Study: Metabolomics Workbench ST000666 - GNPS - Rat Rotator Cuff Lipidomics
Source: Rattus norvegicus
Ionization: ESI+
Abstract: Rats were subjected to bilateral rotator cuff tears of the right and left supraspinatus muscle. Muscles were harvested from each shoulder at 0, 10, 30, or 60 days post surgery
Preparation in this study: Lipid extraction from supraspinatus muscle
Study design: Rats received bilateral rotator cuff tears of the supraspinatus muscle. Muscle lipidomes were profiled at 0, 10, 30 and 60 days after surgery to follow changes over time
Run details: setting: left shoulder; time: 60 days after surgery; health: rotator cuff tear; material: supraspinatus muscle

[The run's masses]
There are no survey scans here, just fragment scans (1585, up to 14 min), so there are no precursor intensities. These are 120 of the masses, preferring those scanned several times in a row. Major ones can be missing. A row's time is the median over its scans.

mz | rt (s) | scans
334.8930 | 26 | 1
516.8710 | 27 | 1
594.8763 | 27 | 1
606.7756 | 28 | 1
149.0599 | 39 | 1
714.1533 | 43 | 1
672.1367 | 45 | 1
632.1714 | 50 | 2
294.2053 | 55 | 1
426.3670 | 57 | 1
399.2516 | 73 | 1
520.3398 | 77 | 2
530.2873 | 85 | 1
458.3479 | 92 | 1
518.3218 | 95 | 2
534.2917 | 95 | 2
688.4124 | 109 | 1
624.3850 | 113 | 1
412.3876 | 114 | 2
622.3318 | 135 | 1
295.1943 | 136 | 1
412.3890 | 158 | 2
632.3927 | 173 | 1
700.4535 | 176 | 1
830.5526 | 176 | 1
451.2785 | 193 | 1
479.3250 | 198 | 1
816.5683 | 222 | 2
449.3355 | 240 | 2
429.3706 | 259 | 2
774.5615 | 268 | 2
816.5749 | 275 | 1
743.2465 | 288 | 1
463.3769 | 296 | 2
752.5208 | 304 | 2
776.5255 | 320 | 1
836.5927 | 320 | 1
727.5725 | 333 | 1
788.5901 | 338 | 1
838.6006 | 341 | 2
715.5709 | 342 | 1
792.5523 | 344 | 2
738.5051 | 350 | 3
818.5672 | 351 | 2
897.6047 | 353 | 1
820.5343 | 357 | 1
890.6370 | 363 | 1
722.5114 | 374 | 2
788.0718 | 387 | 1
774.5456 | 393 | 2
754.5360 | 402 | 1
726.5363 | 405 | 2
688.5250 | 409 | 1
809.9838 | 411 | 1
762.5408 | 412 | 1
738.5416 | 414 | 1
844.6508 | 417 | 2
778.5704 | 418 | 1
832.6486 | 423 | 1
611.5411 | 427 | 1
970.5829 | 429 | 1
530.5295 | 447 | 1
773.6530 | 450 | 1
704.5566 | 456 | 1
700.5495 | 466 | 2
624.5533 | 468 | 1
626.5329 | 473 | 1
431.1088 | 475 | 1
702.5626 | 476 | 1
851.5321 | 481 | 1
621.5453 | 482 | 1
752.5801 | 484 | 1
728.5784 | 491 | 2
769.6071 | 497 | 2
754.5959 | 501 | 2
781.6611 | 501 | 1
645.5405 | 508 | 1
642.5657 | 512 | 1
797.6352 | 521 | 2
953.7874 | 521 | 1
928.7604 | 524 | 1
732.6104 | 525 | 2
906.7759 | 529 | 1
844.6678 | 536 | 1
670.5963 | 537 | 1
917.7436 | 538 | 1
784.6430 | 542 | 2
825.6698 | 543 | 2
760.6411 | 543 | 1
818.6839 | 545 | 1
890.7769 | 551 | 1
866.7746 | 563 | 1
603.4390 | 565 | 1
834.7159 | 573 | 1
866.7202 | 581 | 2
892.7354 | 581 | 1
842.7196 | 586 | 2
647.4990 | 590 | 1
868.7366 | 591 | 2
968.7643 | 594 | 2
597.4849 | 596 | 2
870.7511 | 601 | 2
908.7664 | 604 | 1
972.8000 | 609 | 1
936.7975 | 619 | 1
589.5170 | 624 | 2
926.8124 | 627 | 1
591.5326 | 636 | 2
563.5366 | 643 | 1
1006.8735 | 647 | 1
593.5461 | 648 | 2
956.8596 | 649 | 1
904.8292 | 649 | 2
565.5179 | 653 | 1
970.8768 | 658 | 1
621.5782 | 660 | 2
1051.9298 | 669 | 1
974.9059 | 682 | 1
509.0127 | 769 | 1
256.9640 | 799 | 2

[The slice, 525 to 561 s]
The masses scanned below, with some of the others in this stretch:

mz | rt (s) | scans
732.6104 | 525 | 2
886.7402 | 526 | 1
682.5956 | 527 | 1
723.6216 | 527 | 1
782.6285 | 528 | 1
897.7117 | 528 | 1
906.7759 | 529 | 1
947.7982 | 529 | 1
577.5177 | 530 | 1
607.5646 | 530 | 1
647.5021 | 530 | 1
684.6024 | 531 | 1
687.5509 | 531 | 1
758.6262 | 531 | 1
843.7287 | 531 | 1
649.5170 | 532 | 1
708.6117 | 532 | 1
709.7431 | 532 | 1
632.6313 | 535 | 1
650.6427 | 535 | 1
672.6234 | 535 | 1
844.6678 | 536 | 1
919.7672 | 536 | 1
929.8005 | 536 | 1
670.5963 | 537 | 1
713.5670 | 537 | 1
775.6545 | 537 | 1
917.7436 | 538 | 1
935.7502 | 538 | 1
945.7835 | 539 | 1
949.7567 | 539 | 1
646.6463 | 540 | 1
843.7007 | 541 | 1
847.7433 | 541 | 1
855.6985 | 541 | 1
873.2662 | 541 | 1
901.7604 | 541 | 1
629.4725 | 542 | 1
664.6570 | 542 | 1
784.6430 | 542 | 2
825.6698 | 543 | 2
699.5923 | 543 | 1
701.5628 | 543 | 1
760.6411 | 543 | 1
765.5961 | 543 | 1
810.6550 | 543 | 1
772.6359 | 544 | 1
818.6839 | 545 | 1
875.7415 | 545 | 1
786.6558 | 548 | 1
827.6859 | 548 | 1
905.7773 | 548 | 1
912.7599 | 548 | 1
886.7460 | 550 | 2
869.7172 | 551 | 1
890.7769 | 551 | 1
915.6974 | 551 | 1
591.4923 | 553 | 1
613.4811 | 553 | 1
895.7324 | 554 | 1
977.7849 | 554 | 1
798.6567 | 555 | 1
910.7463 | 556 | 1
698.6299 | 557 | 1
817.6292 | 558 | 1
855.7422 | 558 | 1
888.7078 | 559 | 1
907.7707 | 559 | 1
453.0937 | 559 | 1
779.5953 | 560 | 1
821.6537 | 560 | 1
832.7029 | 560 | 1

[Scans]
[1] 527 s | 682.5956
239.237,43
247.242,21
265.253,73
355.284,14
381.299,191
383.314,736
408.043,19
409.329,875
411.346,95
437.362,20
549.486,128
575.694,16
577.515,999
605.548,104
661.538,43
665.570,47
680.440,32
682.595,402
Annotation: triacylglycerol; TG 38:1; C41H76O6; [M+NH4]+.
Peak assignments: 239.237: C16H31O+; 265.253: C18H33O+; 381.299: C23H41O4+; 383.314: C23H43O4+; 409.329: C25H45O4+; 411.346: C25H47O4+; 549.486: C35H65O4+; 577.515: C37H69O4+; 605.548: C39H73O4+ (loss of C2H7NO2); 665.570: C41H77O6+ (loss of NH3); 682.595: precursor

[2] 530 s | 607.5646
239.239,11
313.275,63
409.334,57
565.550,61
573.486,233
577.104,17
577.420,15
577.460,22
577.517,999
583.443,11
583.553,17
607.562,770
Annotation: Formula candidates: C39H75O4+, score 0.69. Top candidate: [M+H]+ of C39H74O4. Under C39H75O4+: fragments: 577.517 C37H69O4+, 409.334 C25H45O4+, 313.275 C19H37O3+.

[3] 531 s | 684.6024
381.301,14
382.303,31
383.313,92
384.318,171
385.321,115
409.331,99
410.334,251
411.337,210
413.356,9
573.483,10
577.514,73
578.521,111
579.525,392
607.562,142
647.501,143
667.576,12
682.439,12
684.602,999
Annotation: Tentative composition C41H80NO6+. What was isolated is the M+2 isotope of that ion. (p = 0.64)

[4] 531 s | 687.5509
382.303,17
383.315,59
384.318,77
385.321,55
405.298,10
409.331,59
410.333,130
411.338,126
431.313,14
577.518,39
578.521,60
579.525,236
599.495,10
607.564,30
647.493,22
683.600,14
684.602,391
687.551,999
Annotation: Elutes with scan 1, and together they fit one molecule, C41H76O6, as [M+NH4]+ there and [M+Na]+ here. That would make the ion C41H76NaO6+.

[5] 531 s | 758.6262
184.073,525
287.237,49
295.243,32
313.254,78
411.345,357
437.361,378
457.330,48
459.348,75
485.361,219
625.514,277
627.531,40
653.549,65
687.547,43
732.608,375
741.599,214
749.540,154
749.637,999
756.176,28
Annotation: [M+NH4]+ of TG 44:5, C47H80O6 (rule-based lipid annotation).
Peak assignments: 287.237: C20H31O+; 313.254: C22H33O+; 411.345: C25H47O4+; 437.361: C27H49O4+; 457.330: C29H45O4+; 459.348: C29H47O4+; 485.361: C31H49O4+; 627.531: C41H71O4+; 653.549: C43H73O4+; 741.599: C47H81O6+ (loss of NH3)

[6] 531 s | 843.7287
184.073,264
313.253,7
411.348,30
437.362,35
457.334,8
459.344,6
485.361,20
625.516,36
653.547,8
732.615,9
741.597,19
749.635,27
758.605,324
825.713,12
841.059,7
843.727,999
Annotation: Level 3: SM 44:1;O2 | C49H99N2O6P | [M+H]+. Only the total of carbons and double bonds is known.
Peak assignments: 184.073: C5H15NO4P+; 843.727: precursor

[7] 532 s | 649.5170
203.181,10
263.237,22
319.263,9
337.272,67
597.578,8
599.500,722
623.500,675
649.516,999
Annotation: Reads as inorganic or metal-containing ion. (p = 0.80)

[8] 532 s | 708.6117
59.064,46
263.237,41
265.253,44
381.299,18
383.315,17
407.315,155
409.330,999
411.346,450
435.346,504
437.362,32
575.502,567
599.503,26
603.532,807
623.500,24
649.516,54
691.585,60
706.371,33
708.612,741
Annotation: [M+NH4]+ of TG 40:2, C43H78O6 (rule-based lipid annotation).
Peak assignments: 263.237: C18H31O+; 265.253: C18H33O+; 407.315: C25H43O4+; 409.330: C25H45O4+; 411.346: C25H47O4+; 435.346: C27H47O4+; 575.502: C37H67O4+; 603.532: C39H71O4+; 691.585: C43H79O6+ (loss of NH3); 708.612: precursor

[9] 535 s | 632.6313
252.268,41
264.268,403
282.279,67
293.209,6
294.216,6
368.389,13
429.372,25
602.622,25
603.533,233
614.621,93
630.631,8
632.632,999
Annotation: Composition C42H82NO2+; not identified further. (p = 1.00).
Peak assignments: 252.268: C17H34N+; 264.268: C18H34N+; 282.279: C18H36NO+; 602.622: C41H80NO+ (loss of CH2O); 614.621: C42H80NO+ (loss of H2O); 632.632: precursor

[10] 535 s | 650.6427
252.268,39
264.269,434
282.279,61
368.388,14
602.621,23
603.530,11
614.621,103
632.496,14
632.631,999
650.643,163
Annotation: Fragments are those of a ceramide. Mass fits Cer 18:1;O2/24:0, C42H83NO3, as [M+H]+. Double-bond positions are not determined.
Peak assignments: 264.269: C18H34N+; 282.279: C18H36NO+; 614.621: C42H80NO+ (loss of 2 H2O); 632.631: C42H82NO2+ (loss of H2O); 650.643: precursor

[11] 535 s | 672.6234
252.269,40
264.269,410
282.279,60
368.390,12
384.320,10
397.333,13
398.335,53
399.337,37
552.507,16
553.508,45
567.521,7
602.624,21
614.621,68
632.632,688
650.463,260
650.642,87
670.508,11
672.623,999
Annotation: Comes out with scan 10, and together they fit one molecule, C42H83NO3, as [M+H]+ there and [M+Na]+ here. The ion is then C42H83NNaO3+.
Peak assignments: 252.269: C17H34N+; 264.269: C18H34N+; 282.279: C18H36NO+; 672.623: precursor

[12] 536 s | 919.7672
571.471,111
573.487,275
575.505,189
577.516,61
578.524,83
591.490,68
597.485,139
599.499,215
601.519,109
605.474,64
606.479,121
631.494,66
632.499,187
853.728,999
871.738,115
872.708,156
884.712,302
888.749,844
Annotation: Tentative composition C58H104NaO6+.
Peak assignments: 888.749: C57H101NaO5+•

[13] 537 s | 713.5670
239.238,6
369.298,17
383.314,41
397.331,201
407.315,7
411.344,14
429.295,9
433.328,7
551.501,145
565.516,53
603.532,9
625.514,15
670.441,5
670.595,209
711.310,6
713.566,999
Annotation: Elutes with scan 8, and together they fit one molecule, C43H78O6, as [M+NH4]+ there and [M+Na]+ here. So this ion is probably C43H78NaO6+.
Peak assignments: 411.344: C23H48NaO4+; 429.295: C25H42NaO4+; 625.514: C39H70NaO4+ (loss of C4H8O2); 713.566: precursor

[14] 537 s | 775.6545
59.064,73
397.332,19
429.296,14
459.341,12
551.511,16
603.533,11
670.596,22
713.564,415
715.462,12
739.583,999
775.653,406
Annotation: Tentative composition C47H87N2O6+. Another ion of the same compound would help confirm this. Much of the strong signal is not assigned to this ion.

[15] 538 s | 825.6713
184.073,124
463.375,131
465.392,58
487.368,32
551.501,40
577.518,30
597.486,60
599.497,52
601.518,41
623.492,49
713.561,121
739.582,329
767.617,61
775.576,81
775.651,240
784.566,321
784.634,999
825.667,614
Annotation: Tentative composition C51H89N2O6+. Another ion of the same compound would help confirm this. (p = 0.88).
Peak assignments: 551.501: C35H67O4+; 599.497: C34H67N2O6+; 713.561: C44H75NO6+•; 767.617: C49H83O6+ (loss of C2H6N2); 775.651: C47H87N2O6+ (loss of C4H2); 784.634: C48H84N2O6+•; 825.667: precursor

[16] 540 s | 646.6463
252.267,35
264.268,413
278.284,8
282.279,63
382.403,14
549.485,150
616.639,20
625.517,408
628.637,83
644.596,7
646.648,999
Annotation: Tentative composition C43H84NO2+. (p = 0.81). Class: Sphingolipids.
Peak assignments: 252.267: C17H34N+; 264.268: C18H34N+; 282.279: C18H36NO+; 616.639: C42H82NO+ (loss of CH2O); 628.637: C43H82NO+ (loss of H2O); 646.648: precursor

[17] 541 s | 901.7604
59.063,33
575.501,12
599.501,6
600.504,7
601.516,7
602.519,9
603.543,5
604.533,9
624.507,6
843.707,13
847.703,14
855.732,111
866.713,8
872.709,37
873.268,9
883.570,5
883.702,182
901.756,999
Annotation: Tentative composition C55H101N2O7+. Another ion of the same compound would help confirm this.

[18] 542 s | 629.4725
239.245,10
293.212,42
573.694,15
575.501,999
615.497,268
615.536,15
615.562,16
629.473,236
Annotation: Tentative composition C37H66NaO6+. Much of the strong signal is not assigned to this ion.

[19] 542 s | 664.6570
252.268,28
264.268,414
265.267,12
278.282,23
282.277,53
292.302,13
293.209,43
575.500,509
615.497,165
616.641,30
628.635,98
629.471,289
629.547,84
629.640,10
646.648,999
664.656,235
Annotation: Lipid: Cer 18:1;O2/25:0 (C43H85NO3, [M+H]+).
Peak assignments: 264.268: C18H34N+; 282.277: C18H36NO+; 628.635: C43H82NO+ (loss of 2 H2O); 646.648: C43H84NO2+ (loss of H2O); 664.656: precursor

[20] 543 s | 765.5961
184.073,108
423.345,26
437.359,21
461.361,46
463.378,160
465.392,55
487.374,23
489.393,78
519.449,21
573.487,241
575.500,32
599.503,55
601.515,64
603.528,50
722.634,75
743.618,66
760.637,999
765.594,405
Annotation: Tentative composition C47H82NaO6+. Another ion of the same compound would help confirm this. Much of the strong signal is not assigned to this ion.

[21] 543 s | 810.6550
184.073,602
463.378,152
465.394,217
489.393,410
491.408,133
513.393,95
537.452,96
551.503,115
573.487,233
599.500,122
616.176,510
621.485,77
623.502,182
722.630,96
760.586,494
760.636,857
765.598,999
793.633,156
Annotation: Precursor loses NH3 to 793.633, C2H7N to 765.598.

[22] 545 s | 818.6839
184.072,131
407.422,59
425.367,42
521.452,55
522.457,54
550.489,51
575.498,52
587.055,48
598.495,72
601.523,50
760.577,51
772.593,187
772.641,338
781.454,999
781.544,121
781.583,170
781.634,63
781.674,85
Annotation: Tentative composition C50H92NO7+. This spectrum alone may not be enough to confirm it. Much of the strong signal is not assigned to this ion.

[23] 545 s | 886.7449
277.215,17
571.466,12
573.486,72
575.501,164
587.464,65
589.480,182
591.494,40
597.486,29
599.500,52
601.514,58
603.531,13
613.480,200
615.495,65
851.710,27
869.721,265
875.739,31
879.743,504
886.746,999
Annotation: Composition C55H100NO7+; not identified further. (p = 0.94).
Peak assignments: 573.486: C37H65O4+; 575.501: C37H67O4+; 587.464: C37H63O5+; 589.480: C37H65O5+; 597.486: C39H65O4+; 599.500: C39H67O4+; 613.480: C39H65O5+; 615.495: C39H67O5+; 851.710: C55H95O6+ (loss of H2O + NH3); 869.721: C55H97O7+ (loss of NH3); 886.746: precursor

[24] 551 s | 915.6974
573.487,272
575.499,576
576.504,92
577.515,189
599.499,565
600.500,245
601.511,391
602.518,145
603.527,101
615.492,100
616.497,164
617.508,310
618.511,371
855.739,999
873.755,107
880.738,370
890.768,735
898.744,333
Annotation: Tentative composition C57H96NaO7+. Another ion of the same compound would help confirm this.

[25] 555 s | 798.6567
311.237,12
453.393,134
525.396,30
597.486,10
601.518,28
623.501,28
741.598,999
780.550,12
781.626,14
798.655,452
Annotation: Tentative composition C50H88NO6+.

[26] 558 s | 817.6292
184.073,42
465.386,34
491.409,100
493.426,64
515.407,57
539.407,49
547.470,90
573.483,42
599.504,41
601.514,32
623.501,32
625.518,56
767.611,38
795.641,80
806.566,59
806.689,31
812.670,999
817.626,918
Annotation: Tentative composition C51H86NaO6+. This scan alone may not settle the call.

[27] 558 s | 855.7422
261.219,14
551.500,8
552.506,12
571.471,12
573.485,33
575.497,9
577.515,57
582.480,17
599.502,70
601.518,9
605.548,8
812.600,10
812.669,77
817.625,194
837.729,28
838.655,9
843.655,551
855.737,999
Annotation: Tentative composition C55H99O6+.

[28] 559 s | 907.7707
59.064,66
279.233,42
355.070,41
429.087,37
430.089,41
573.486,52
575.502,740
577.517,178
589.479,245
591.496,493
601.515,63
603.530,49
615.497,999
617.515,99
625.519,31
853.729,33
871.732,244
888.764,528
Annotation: Tentative composition C59H103O6+.
Peak assignments: 279.233: C18H31O2+; 573.486: C37H65O4+; 575.502: C37H67O4+; 577.517: C37H69O4+; 589.479: C37H65O5+; 591.496: C37H67O5+; 601.515: C39H69O4+; 615.497: C39H67O5+; 617.515: C39H69O5+

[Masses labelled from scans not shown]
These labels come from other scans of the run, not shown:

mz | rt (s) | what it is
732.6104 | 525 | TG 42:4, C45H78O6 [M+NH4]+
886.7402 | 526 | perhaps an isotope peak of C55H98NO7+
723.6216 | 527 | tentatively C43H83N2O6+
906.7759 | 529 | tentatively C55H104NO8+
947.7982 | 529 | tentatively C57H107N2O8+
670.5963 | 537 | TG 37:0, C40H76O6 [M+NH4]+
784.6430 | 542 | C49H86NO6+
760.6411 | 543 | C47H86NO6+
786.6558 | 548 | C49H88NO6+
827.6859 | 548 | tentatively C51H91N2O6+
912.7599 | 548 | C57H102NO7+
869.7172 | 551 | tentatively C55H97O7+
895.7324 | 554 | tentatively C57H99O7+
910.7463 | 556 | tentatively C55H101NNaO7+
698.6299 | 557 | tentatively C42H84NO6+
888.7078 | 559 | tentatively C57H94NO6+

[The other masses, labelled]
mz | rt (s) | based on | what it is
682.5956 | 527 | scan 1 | TG 38:1, C41H76O6 [M+NH4]+
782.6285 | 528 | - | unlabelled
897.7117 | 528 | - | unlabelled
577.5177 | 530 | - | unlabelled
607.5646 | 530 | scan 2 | unlabelled
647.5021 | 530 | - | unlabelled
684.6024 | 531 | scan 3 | perhaps an isotope peak of C41H80NO6+
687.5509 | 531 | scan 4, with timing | probably [M+Na]+ of the molecule that gives 682.5956 (TG 38:1)
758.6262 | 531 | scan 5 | TG 44:5, C47H80O6 [M+NH4]+
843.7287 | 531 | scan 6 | SM 44:1;O2, C49H99N2O6P [M+H]+
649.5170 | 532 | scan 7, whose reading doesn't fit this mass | unlabelled
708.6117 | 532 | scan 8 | TG 40:2, C43H78O6 [M+NH4]+
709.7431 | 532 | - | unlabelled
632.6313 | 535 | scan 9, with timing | probably [M+H-H2O]+ of the molecule that gives 650.6427 (Cer 18:1;O2/24:0)
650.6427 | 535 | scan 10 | Cer 18:1;O2/24:0, C42H83NO3 [M+H]+
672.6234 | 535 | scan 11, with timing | probably [M+Na]+ of the molecule that gives 650.6427 (Cer 18:1;O2/24:0)
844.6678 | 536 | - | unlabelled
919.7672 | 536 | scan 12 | tentatively C58H104NaO6+
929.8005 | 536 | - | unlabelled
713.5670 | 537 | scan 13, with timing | probably [M+Na]+ of the molecule that gives 708.6117 (TG 40:2)
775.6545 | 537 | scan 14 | tentatively C47H87N2O6+ (the spectrum may be mixed)
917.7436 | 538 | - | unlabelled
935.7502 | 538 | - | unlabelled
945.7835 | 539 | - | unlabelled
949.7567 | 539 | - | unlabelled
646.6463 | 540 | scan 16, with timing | probably [M+H-H2O]+ of the molecule that gives 664.6570 (Cer 18:1;O2/25:0)
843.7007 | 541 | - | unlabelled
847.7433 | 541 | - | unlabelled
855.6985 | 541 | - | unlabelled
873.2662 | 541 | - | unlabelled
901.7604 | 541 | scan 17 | tentatively C55H101N2O7+
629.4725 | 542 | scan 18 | tentatively C37H66NaO6+ (the spectrum may be mixed)
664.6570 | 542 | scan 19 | Cer 18:1;O2/25:0, C43H85NO3 [M+H]+
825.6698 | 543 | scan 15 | tentatively C51H89N2O6+
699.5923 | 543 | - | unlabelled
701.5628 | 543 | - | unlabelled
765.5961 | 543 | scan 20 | tentatively C47H82NaO6+ (the spectrum may be mixed)
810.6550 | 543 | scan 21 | unlabelled
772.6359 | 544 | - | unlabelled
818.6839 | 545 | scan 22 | tentatively C50H92NO7+ (the spectrum may be mixed)
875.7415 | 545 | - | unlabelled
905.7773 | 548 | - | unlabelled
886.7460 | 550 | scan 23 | C55H100NO7+
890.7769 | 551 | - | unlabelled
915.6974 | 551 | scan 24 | tentatively C57H96NaO7+
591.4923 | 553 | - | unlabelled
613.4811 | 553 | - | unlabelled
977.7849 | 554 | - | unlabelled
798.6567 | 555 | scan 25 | tentatively C50H88NO6+
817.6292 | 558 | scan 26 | tentatively C51H86NaO6+
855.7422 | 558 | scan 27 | tentatively C55H99O6+
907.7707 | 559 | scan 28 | tentatively C59H103O6+
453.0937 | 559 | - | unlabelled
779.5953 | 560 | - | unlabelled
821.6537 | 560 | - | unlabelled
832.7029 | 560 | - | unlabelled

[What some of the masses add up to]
- At 527 s, 2 masses probably come from one molecule, TG 38:1 (C41H76O6): 682.5956 [M+NH4]+ and 687.5509 [M+Na]+.
- At 532 s, 2 masses probably come from one molecule, TG 40:2 (C43H78O6): 708.6117 [M+NH4]+ and 713.5670 [M+Na]+.
- At 535 s, 3 masses probably come from one molecule, Cer 18:1;O2/24:0 (C42H83NO3): 650.6427 [M+H]+, 672.6234 [M+Na]+ and 632.6313 [M+H-H2O]+.
- At 542 s, 2 masses probably come from one molecule, Cer 18:1;O2/25:0 (C43H85NO3): 664.6570 [M+H]+ and 646.6463 [M+H-H2O]+.